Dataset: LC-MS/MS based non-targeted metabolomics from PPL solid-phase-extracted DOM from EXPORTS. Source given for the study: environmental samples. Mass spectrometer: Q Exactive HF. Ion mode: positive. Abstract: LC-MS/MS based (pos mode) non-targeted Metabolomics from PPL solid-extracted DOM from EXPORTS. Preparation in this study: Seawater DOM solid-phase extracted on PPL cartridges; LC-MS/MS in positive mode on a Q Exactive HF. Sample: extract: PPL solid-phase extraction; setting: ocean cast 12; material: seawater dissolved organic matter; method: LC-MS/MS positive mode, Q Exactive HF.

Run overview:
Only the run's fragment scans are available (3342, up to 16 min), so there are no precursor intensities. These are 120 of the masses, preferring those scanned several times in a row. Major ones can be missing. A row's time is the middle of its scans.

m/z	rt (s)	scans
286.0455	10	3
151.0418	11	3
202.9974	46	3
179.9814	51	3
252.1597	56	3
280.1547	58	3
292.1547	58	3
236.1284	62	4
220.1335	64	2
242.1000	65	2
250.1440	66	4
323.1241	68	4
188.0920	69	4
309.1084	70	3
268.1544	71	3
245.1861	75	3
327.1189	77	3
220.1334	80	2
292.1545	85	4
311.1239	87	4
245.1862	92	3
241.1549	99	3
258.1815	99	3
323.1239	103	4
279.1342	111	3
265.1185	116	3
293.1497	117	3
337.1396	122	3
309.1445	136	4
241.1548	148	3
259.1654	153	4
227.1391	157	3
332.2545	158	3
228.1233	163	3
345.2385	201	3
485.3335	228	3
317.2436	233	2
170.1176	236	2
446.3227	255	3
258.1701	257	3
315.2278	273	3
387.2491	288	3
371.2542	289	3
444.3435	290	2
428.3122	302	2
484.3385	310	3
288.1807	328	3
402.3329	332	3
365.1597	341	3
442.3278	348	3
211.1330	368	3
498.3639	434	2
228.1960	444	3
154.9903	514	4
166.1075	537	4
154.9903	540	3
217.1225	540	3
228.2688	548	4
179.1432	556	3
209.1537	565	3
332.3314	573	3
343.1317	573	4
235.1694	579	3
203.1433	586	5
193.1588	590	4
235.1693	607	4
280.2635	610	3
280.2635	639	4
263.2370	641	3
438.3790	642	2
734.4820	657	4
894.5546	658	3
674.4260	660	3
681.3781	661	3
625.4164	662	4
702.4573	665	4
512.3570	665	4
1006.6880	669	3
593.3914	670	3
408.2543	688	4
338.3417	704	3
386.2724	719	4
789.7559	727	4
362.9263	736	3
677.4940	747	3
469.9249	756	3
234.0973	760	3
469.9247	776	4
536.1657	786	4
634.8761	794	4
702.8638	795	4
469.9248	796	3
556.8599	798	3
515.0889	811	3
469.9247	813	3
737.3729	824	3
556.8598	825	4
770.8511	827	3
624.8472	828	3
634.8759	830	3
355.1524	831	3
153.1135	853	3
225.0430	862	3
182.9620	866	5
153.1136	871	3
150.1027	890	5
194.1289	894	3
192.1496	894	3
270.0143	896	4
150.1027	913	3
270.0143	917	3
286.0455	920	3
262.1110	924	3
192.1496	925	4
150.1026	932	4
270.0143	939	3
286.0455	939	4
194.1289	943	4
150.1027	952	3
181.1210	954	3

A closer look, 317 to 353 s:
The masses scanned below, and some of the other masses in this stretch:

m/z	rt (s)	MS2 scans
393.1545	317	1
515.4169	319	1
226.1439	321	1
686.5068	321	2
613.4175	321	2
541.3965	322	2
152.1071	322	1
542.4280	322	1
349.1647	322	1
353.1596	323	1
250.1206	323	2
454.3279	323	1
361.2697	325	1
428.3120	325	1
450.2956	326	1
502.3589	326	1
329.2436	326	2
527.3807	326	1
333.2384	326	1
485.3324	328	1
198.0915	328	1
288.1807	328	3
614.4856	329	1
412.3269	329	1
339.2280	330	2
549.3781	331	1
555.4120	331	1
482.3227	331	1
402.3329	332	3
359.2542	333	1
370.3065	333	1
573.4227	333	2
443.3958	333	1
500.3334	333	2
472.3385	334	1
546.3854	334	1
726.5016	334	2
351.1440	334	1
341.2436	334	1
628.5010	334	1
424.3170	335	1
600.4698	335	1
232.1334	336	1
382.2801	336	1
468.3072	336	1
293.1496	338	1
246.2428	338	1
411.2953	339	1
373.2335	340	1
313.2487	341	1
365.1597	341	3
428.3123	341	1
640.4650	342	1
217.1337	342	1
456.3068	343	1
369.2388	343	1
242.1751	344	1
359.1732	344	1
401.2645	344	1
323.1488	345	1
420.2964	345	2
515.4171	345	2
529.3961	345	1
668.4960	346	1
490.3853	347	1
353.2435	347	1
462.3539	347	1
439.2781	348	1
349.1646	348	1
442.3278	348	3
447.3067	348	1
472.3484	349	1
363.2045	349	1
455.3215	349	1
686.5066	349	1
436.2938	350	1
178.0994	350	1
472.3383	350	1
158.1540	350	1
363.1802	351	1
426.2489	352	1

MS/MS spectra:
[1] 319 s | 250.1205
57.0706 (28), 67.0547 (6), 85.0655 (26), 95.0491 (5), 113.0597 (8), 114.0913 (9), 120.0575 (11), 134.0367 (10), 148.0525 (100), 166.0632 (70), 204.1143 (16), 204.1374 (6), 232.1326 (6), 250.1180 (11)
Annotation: Best ion formula, uncertain: C11H21ClNO3+. Estimated probability 0.65.
Peak assignments: 166.0632 C6H13ClNO2+ loss of C5H8O; 148.0525 C6H11ClNO+ loss of C5H10O2; 134.0367 C5H9ClNO+ loss of C6H12O2; 120.0575 C5H11ClN+ loss of C6H10O3; 114.0913 C6H12NO+ loss of C5H9ClO2; 113.0597 C6H9O2+ loss of C5H12ClNO; 95.0491 C6H7O+; 85.0655 C5H9O+ loss of C6H12ClNO2; 67.0547 C5H7+ loss of C6H14ClNO3; 57.0706 C4H9+ loss of C7H12ClNO3

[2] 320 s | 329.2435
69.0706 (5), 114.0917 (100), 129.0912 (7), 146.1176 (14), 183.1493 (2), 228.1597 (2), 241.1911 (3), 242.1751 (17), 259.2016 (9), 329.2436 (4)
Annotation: Composition C17H33N2O4+; not identified further. Estimated probability 1.00. Likely class: Fatty Acyls.
Peak assignments: 329.2436 precursor; 259.2016 C13H27N2O3+ loss of C4H6O; 242.1751 C13H24NO3+ loss of C4H9NO; 146.1176 C7H16NO2+ loss of C10H17NO2; 129.0912 C7H13O2+; 114.0917 C6H12NO+; 69.0706 C5H9+

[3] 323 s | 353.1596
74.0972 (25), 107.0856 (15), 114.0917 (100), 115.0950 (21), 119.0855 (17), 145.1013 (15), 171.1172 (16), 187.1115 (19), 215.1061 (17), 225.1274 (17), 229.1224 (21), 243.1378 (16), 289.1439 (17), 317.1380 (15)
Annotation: Best ion formula, uncertain: C18H25O7+. Estimated probability 0.81.
Peak assignments: 289.1439 C17H21O4+ loss of CH2O2 + H2O; 243.1378 C16H19O2+ loss of C2H6O5; 229.1224 C15H17O2+ loss of C3H8O5; 225.1274 C16H17O+; 187.1115 C13H15O+ loss of C5H10O6; 171.1172 C13H15+ loss of C5H10O7; 145.1013 C11H13+; 119.0855 C9H11+; 107.0856 C8H11+

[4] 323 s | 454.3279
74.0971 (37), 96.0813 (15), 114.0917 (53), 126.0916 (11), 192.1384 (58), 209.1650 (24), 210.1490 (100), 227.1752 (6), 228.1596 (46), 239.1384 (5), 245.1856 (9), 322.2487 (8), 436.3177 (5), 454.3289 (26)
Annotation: Likely formula C24H43N3O5 ([M+H]+, ion C24H44N3O5+). Estimated probability 0.79.
Ranked candidates for C24H43N3O5 [M+H]+: O=C1CCCCCNC(=O)CCCCCOC(=O)CCCCCNC(=O)CCCCCN1 (in silico) 0.10; none of these 0.90
Peak assignments: 454.3289 precursor; 436.3177 C24H42N3O4+ loss of H2O; 228.1596 C12H22NO3+; 227.1752 C12H23N2O2+; 210.1490 C12H20NO2+; 209.1650 C12H21N2O+; 192.1384 C12H18NO+; 126.0916 C7H12NO+; 114.0917 C6H12NO+; 96.0813 C6H10N+; 74.0971 C4H12N+

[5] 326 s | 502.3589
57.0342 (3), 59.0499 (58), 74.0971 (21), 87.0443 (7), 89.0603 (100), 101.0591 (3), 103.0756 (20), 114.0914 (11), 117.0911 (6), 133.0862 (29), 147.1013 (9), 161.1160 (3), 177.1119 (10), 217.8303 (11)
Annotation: Best ion formula, uncertain: C23H52NO10+. Estimated probability 0.68.
Peak assignments: 177.1119 C8H17O4+; 147.1013 C7H15O3+; 133.0862 C6H13O3+; 117.0911 C6H13O2+; 103.0756 C5H11O2+; 89.0603 C4H9O2+; 87.0443 C4H7O2+; 59.0499 C3H7O+

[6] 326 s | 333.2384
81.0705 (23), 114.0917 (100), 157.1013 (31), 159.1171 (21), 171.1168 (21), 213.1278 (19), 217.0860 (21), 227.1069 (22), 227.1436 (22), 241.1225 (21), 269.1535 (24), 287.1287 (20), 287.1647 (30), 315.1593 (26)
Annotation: Composition C16H33N2O5+; not identified further. Another ion of the same compound would help confirm this. Estimated probability 0.96.
Peak assignments: 171.1168 C13H15+; 159.1171 C12H15+; 157.1013 C12H13+; 114.0917 C6H12NO+; 81.0705 C6H9+

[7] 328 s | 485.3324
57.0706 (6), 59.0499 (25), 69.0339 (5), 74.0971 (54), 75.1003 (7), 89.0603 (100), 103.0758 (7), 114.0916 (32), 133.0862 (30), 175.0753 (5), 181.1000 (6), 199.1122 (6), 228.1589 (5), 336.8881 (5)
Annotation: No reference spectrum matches. No formula scored well. By mass alone: 133.0862 C6H13O3+, 114.0916 C6H12NO+, 103.0758 C5H11O2+, 89.0603 C4H9O2+, 74.0971 C4H12N+, 69.0339 C4H5O+. Commonly read as 133.0862 (polyethylene glycol unit), 89.0603 (polyethylene glycol unit), though other structures fit.

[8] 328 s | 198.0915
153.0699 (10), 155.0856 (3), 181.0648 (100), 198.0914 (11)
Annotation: Composition C13H12NO+; not identified further. Estimated probability 1.00.
Peak assignments: 198.0914 precursor; 181.0648 C13H9O+ loss of NH3; 153.0699 C12H9+ loss of CH3NO

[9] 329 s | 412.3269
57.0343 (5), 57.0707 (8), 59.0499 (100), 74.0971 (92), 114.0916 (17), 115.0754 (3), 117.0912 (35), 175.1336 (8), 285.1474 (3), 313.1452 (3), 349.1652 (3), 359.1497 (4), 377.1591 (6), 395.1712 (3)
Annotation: Best ion formula, uncertain: C20H46NO7+. This spectrum alone may not be enough to confirm it. Estimated probability 0.67.
Peak assignments: 175.1336 C9H19O3+; 117.0912 C6H13O2+; 59.0499 C3H7O+; 57.0707 C4H9+; 57.0343 C3H5O+

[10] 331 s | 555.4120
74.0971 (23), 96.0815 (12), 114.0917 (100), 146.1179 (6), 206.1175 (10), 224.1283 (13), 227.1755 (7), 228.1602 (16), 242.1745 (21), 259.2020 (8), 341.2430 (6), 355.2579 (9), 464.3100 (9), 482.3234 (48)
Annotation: Likely formula C29H54N4O6 ([M+H]+, ion C29H55N4O6+). A better scan would help confirm this. Estimated probability 0.86.
Ranked candidates for C29H54N4O6 [M+H]+: CCCCC(=O)NCCCCCC(=O)NCCCCCC(=O)NCCCCCC(=O)NCCCCCC(=O)O (in silico) 0.13; none of these 0.87
Peak assignments: 482.3234 C25H44N3O6+ loss of C4H11N; 259.2020 C13H27N2O3+; 228.1602 C12H22NO3+; 227.1755 C12H23N2O2+; 224.1283 C12H18NO3+; 206.1175 C12H16NO2+; 146.1179 C7H16NO2+; 114.0917 C6H12NO+; 96.0815 C6H10N+; 74.0971 C4H12N+

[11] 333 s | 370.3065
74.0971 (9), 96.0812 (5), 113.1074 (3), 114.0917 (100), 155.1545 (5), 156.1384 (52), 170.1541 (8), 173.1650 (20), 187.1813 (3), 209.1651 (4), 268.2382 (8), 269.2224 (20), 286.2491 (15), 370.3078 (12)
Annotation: Composition C20H40N3O3+; not identified further. Estimated probability 1.00.
Peak assignments: 370.3078 precursor; 286.2491 C15H32N3O2+ loss of C5H8O; 269.2224 C15H29N2O2+ loss of C5H11NO; 173.1650 C9H21N2O+ loss of C11H19NO2; 170.1541 C10H20NO+; 156.1384 C9H18NO+; 155.1545 C9H19N2+; 114.0917 C6H12NO+; 96.0812 C6H10N+; 74.0971 C4H12N+

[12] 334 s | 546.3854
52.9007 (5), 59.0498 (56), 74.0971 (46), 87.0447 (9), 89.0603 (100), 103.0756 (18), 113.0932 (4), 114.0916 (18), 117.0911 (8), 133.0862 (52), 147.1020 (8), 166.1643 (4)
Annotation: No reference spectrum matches. No formula scored well. By mass alone: 147.1020 C7H15O3+, 133.0862 C6H13O3+, 117.0911 C6H13O2+, 114.0916 C6H12NO+, 103.0756 C5H11O2+, 89.0603 C4H9O2+, 87.0447 C4H7O2+, 74.0971 C4H12N+, 59.0498 C3H7O+. Commonly read as 133.0862 (polyethylene glycol unit), 89.0603 (polyethylene glycol unit), though other structures fit.

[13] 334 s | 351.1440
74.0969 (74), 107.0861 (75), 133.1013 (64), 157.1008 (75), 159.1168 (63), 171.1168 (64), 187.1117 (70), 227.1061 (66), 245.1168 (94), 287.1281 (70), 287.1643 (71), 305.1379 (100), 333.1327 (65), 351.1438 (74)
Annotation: Likely formula C18H22O7 ([M+H]+, ion C18H23O7+). Estimated probability 0.83.
Peak assignments: 351.1438 precursor; 287.1281 C17H19O4+ loss of CH2O2 + H2O; 187.1117 C13H15O+ loss of C5H8O6; 171.1168 C13H15+ loss of C5H8O7; 159.1168 C12H15+ loss of C6H8O7; 157.1008 C12H13+ loss of C6H10O7; 133.1013 C10H13+; 107.0861 C8H11+

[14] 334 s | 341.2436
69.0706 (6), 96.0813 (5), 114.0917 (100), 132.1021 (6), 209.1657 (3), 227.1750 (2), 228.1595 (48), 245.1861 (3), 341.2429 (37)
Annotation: Composition C18H33N2O4+; not identified further. Estimated probability 0.93.
Peak assignments: 341.2429 precursor; 228.1595 C12H22NO3+ loss of C6H11NO; 132.1021 C6H14NO2+; 114.0917 C6H12NO+; 96.0813 C6H10N+; 69.0706 C5H9+

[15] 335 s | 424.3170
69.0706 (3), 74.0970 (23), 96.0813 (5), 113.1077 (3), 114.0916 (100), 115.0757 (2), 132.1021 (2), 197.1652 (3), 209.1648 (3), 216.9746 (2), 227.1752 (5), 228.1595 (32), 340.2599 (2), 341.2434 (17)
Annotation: Composition C23H42N3O4+; not identified further. Another ion of the same compound would help confirm this. Estimated probability 0.96.
Peak assignments: 228.1595 C12H22NO3+ loss of C11H20N2O; 227.1752 C12H23N2O2+ loss of C11H19NO2; 114.0916 C6H12NO+; 96.0813 C6H10N+; 74.0970 C4H12N+

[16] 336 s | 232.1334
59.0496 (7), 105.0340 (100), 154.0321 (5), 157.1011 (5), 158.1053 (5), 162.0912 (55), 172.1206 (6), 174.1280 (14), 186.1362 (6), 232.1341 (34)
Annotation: Composition C14H18NO2+; not identified further. Estimated probability 0.99.
Ranked candidates for C14H19NO3 [M+H-H2O]+: 3-benzamido-2,2,3-trimethylbutanoic acid, CC(C)(NC(=O)c1ccccc1)C(C)(C)C(=O)O 0.13; none of these 0.87
Peak assignments: 232.1341 precursor; 174.1280 C12H16N+ loss of C2H2O2; 162.0912 C10H12NO+ loss of C4H6O; 157.1011 C12H13+ loss of C2H5NO2; 105.0340 C7H5O+ loss of C7H13NO; 59.0496 C3H7O+ loss of C11H11NO

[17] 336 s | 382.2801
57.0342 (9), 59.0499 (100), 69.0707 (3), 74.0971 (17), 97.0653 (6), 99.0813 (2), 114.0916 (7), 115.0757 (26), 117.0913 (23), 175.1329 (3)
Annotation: Likely formula C18H36O7 ([M+NH4]+, ion C18H40NO7+). Estimated probability 0.97.
Peak assignments: 117.0913 C6H13O2+; 115.0757 C6H11O2+; 97.0653 C6H9O+; 59.0499 C3H7O+; 57.0342 C3H5O+

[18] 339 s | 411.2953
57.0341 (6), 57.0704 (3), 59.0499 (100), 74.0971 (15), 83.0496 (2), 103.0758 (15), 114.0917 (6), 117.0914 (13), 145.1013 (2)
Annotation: Likely formula C20H42O8 ([M+H]+, ion C20H43O8+). Estimated probability 0.77.
Peak assignments: 117.0914 C6H13O2+; 103.0758 C5H11O2+; 59.0499 C3H7O+; 57.0341 C3H5O+

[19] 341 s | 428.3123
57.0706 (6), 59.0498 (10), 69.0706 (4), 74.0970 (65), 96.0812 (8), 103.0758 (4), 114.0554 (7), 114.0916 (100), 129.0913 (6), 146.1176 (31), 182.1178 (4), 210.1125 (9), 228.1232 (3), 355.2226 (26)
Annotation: Best ion formula, uncertain: C22H42N3O5+. Estimated probability 0.55.
Peak assignments: 210.1125 C11H16NO3+; 182.1178 C10H16NO2+; 146.1176 C7H16NO2+; 129.0913 C7H13O2+; 114.0916 C6H12NO+; 114.0554 C5H8NO2+; 103.0758 C5H11O2+; 96.0812 C6H10N+; 74.0970 C4H12N+; 59.0498 C3H7O+; 57.0706 C4H9+

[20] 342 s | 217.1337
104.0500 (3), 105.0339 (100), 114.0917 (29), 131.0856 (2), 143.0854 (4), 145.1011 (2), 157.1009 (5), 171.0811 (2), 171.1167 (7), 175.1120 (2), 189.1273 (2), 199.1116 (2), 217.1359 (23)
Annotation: Likely formula C13H16N2O ([M+H]+, ion C13H17N2O+). Estimated probability 0.84.
Ranked candidates for C13H16N2O [M+H]+: N-(3,4,5,6-tetrahydro-2H-azepin-7-yl)benzamide, O=C(NC1=NCCCCC1)c1ccccc1 0.18; N-(1-methylpiperidin-2-ylidene)benzamide, CN1CCCCC1=NC(=O)c1ccccc1 0.04; none of these 0.78
Peak assignments: 217.1359 precursor; 157.1009 C12H13+ loss of CH4N2O; 114.0917 C6H12NO+ loss of C7H5N; 105.0339 C7H5O+ loss of C6H12N2

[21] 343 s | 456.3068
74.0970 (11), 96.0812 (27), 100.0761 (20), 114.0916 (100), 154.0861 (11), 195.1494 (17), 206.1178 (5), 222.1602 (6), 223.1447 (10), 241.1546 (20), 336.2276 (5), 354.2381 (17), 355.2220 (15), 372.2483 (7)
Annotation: Best ion formula, uncertain: C23H42N3O6+. Another ion of the same compound would help confirm this. Estimated probability 0.64.
Peak assignments: 241.1546 C12H21N2O3+; 223.1447 C12H19N2O2+; 222.1602 C12H20N3O+; 206.1178 C12H16NO2+; 195.1494 C11H19N2O+; 154.0861 C8H12NO2+; 114.0916 C6H12NO+; 100.0761 C5H10NO+; 96.0812 C6H10N+; 74.0970 C4H12N+

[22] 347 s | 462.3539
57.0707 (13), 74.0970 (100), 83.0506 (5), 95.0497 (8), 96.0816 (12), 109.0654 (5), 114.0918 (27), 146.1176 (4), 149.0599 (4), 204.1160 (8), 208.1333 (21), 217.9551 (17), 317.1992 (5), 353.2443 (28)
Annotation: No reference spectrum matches. No formula scored well. By mass alone: 114.0918 C6H12NO+, 109.0654 C7H9O+, 96.0816 C6H10N+, 95.0497 C6H7O+, 74.0970 C4H12N+.

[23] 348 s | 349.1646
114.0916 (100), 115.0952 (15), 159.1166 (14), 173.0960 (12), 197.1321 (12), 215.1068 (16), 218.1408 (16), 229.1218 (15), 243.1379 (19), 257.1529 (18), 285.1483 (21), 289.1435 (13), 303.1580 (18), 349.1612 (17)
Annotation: Likely formula C19H24O6 ([M+H]+, ion C19H25O6+).

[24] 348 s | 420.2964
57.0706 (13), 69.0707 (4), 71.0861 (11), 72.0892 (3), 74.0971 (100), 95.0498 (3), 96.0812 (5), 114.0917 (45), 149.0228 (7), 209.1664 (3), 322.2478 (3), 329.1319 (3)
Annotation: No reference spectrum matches. Candidate ion formulas, none certain: C21H42NO7+, score 0.54; C22H46NO2S2+, score 0.32. If C21H42NO7+: peaks explained: 149.0228 C8H5O3+, 71.0861 C5H11+, 69.0707 C5H9+, 57.0706 C4H9+.

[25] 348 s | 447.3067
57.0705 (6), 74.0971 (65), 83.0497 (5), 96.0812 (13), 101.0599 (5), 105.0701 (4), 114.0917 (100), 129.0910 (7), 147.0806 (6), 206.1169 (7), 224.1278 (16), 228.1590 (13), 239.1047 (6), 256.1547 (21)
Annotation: Likely formula C22H39NO7 ([M+NH4]+, ion C22H43N2O7+). Estimated probability 0.78.
Peak assignments: 256.1547 C13H22NO4+ loss of C9H21NO3; 147.0806 C10H11O+; 129.0910 C7H13O2+; 114.0917 C6H12NO+; 105.0701 C8H9+; 101.0599 C5H9O2+; 96.0812 C6H10N+; 83.0497 C5H7O+; 74.0971 C4H12N+; 57.0705 C4H9+

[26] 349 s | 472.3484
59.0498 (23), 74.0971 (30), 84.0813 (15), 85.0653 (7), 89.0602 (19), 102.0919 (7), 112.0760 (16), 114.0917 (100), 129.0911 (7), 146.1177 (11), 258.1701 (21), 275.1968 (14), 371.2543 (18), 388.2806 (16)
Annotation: Best ion formula, uncertain: C22H50NO9+. A better scan would help confirm this. Estimated probability 0.74.
Peak assignments: 258.1701 C13H24NO4+; 129.0911 C7H13O2+; 89.0602 C4H9O2+; 85.0653 C5H9O+; 59.0498 C3H7O+

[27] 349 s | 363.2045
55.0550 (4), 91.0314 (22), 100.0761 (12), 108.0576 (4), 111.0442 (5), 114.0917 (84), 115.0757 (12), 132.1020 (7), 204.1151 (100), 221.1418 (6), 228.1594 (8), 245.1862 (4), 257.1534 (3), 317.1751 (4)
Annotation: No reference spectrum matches. No formula scored well. By mass alone: 132.1020 C6H14NO2+, 115.0757 C6H11O2+, 114.0917 C6H12NO+, 111.0442 C6H7O2+, 100.0761 C5H10NO+.

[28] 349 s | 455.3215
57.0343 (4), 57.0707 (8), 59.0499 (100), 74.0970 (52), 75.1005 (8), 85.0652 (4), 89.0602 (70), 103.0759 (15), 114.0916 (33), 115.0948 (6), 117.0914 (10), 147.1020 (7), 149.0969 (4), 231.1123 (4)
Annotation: Likely formula C22H46O9 ([M+H]+, ion C22H47O9+). Estimated probability 0.74. Likely class: Organooxygen compounds.
Peak assignments: 149.0969 C10H13O+; 147.1020 C7H15O3+; 117.0914 C6H13O2+; 103.0759 C5H11O2+; 89.0602 C4H9O2+; 59.0499 C3H7O+; 57.0707 C4H9+; 57.0343 C3H5O+

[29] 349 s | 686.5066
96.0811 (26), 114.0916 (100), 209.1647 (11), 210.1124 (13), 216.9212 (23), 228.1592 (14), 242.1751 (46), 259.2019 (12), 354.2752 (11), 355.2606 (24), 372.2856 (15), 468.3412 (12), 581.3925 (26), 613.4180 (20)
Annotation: Likely formula C35H64N4O8 ([M+NH4]+, ion C35H68N5O8+). Estimated probability 0.74.
Peak assignments: 613.4180 C31H57N4O8+ loss of C4H11N; 581.3925 C32H55NO8+•; 468.3412 C20H46N5O7+; 355.2606 C19H35N2O4+; 354.2752 C19H36N3O3+; 259.2019 C13H27N2O3+; 242.1751 C13H24NO3+; 210.1124 C11H16NO3+; 209.1647 C12H21N2O+; 114.0916 C6H12NO+; 96.0811 C6H10N+

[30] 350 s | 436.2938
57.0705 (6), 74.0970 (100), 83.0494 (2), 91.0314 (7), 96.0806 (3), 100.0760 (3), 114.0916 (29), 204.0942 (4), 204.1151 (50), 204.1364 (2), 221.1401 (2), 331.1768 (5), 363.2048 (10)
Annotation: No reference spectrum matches. No formula scored well. By mass alone: 114.0916 C6H12NO+, 74.0970 C4H12N+, 57.0705 C4H9+.

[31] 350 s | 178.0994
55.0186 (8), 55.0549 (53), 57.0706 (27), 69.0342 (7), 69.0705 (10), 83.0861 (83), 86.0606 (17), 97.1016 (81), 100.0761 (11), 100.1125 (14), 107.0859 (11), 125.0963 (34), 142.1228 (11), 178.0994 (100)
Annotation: Likely formula C8H16ClNO ([M+H]+, ion C8H17ClNO+). Estimated probability 0.89.
Ranked candidates for C8H16ClNO [M+H]+: 8-chlorooctanamide, NC(=O)CCCCCCCCl 0.34; 3-chlorooctanamide, CCCCCC(Cl)CC(N)=O 0.06; none of these 0.60
Peak assignments: 178.0994 precursor; 142.1228 C8H16NO+ loss of HCl; 100.1125 C6H14N+ loss of C2H3ClO; 100.0761 C5H10NO+ loss of C3H7Cl; 97.1016 C7H13+ loss of CH4ClNO; 86.0606 C4H8NO+ loss of C4H9Cl; 83.0861 C6H11+ loss of C2H6ClNO; 69.0705 C5H9+ loss of C3H8ClNO; 69.0342 C4H5O+; 57.0706 C4H9+ loss of C4H8ClNO; 55.0549 C4H7+ loss of C4H10ClNO; 55.0186 C3H3O+

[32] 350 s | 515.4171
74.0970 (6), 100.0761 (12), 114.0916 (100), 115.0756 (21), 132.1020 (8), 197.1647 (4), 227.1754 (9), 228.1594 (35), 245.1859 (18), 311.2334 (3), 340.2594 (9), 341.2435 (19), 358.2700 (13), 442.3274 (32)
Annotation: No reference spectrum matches. No formula scored well. By mass alone: 132.1020 C6H14NO2+, 115.0756 C6H11O2+, 114.0916 C6H12NO+, 100.0761 C5H10NO+, 74.0970 C4H12N+.

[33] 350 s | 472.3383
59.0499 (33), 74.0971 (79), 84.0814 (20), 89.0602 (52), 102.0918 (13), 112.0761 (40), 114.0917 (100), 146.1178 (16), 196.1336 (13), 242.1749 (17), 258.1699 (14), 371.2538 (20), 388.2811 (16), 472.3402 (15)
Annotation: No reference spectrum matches. Candidate ion formulas, none certain: C24H46N3O6+, score 0.30. By mass alone: 146.1178 C7H16NO2+, 114.0917 C6H12NO+, 112.0761 C6H10NO+, 102.0918 C5H12NO+, 89.0602 C4H9O2+, 84.0814 C5H10N+, 74.0971 C4H12N+. Commonly read as 89.0602 (polyethylene glycol unit), 84.0814 (lysine or pipecolate immonium), though other structures fit.

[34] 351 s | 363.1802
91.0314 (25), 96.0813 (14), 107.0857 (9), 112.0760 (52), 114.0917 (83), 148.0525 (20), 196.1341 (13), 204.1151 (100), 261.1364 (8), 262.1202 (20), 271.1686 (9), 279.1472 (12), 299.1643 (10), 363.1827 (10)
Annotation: Best ion formula, uncertain: C20H27O6+. A better scan would help confirm this. Some main peaks are unassigned, so the spectrum may be mixed.

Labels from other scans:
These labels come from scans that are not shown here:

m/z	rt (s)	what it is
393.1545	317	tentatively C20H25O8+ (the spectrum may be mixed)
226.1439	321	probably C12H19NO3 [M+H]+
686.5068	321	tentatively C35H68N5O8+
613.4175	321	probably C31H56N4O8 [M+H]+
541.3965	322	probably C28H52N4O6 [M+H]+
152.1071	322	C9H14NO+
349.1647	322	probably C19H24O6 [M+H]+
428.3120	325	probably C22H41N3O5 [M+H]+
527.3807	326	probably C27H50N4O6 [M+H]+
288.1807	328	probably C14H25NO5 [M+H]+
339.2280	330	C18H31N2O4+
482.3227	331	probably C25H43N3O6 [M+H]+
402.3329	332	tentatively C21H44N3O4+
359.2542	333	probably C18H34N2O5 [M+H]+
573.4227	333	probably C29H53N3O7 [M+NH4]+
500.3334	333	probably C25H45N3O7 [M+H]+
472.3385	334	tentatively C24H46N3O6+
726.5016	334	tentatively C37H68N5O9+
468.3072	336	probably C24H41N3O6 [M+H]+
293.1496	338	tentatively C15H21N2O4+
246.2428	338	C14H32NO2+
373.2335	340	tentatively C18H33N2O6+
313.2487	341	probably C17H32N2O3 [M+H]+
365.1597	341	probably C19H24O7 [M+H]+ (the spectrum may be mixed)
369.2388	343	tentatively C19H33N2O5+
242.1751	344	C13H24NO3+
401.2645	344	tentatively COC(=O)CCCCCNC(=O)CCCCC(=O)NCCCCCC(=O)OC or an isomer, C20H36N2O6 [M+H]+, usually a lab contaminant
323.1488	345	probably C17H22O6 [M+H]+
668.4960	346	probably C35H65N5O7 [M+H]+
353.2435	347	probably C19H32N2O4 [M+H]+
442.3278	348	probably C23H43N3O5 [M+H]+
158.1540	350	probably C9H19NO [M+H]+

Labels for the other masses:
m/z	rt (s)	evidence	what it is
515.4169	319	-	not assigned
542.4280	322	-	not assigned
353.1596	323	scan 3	tentatively C18H25O7+
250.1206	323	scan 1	tentatively C11H21ClNO3+
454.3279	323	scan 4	probably C24H43N3O5 [M+H]+
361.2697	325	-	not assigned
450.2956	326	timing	probably [M+Na]+ of the molecule that gives 428.3120 (C22H41N3O5)
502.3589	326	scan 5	tentatively C23H52NO10+
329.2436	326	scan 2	C17H33N2O4+
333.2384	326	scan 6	probably C16H33N2O5+
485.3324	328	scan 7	not assigned
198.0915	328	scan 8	C13H12NO+
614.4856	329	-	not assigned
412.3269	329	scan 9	tentatively C20H46NO7+
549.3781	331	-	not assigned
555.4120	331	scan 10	probably C29H54N4O6 [M+H]+
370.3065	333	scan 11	C20H40N3O3+
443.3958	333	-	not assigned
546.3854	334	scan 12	not assigned
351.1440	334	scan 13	probably C18H22O7 [M+H]+
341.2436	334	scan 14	C18H33N2O4+
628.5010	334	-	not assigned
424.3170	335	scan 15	probably C23H42N3O4+
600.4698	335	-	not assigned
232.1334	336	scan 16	C14H18NO2+
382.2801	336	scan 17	probably C18H36O7 [M+NH4]+
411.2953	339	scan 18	probably C20H42O8 [M+H]+
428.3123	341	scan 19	tentatively C22H42N3O5+
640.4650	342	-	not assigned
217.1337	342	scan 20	probably C13H16N2O [M+H]+
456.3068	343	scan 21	tentatively C23H42N3O6+
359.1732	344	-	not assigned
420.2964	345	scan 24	not assigned
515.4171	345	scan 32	not assigned
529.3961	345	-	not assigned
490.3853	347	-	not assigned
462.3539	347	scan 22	not assigned
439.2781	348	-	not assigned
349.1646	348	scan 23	probably C19H24O6 [M+H]+
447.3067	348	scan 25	probably C22H39NO7 [M+NH4]+
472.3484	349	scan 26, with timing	probably [M+NH4]+ of the molecule that gives 455.3215 (C22H46O9)
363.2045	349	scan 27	not assigned
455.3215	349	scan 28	probably C22H46O9 [M+H]+
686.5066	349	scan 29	probably C35H64N4O8 [M+NH4]+
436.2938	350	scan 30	not assigned
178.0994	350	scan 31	probably C8H16ClNO [M+H]+
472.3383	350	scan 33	not assigned
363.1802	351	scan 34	tentatively C20H27O6+ (the spectrum may be mixed)
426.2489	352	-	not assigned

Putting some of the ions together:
- At 325 s, 2 masses probably come from one molecule, C22H41N3O5: 428.3120 [M+H]+ and 450.2956 [M+Na]+.
- At 349 s, 2 masses probably come from one molecule, C22H46O9: 455.3215 [M+H]+ and 472.3484 [M+NH4]+.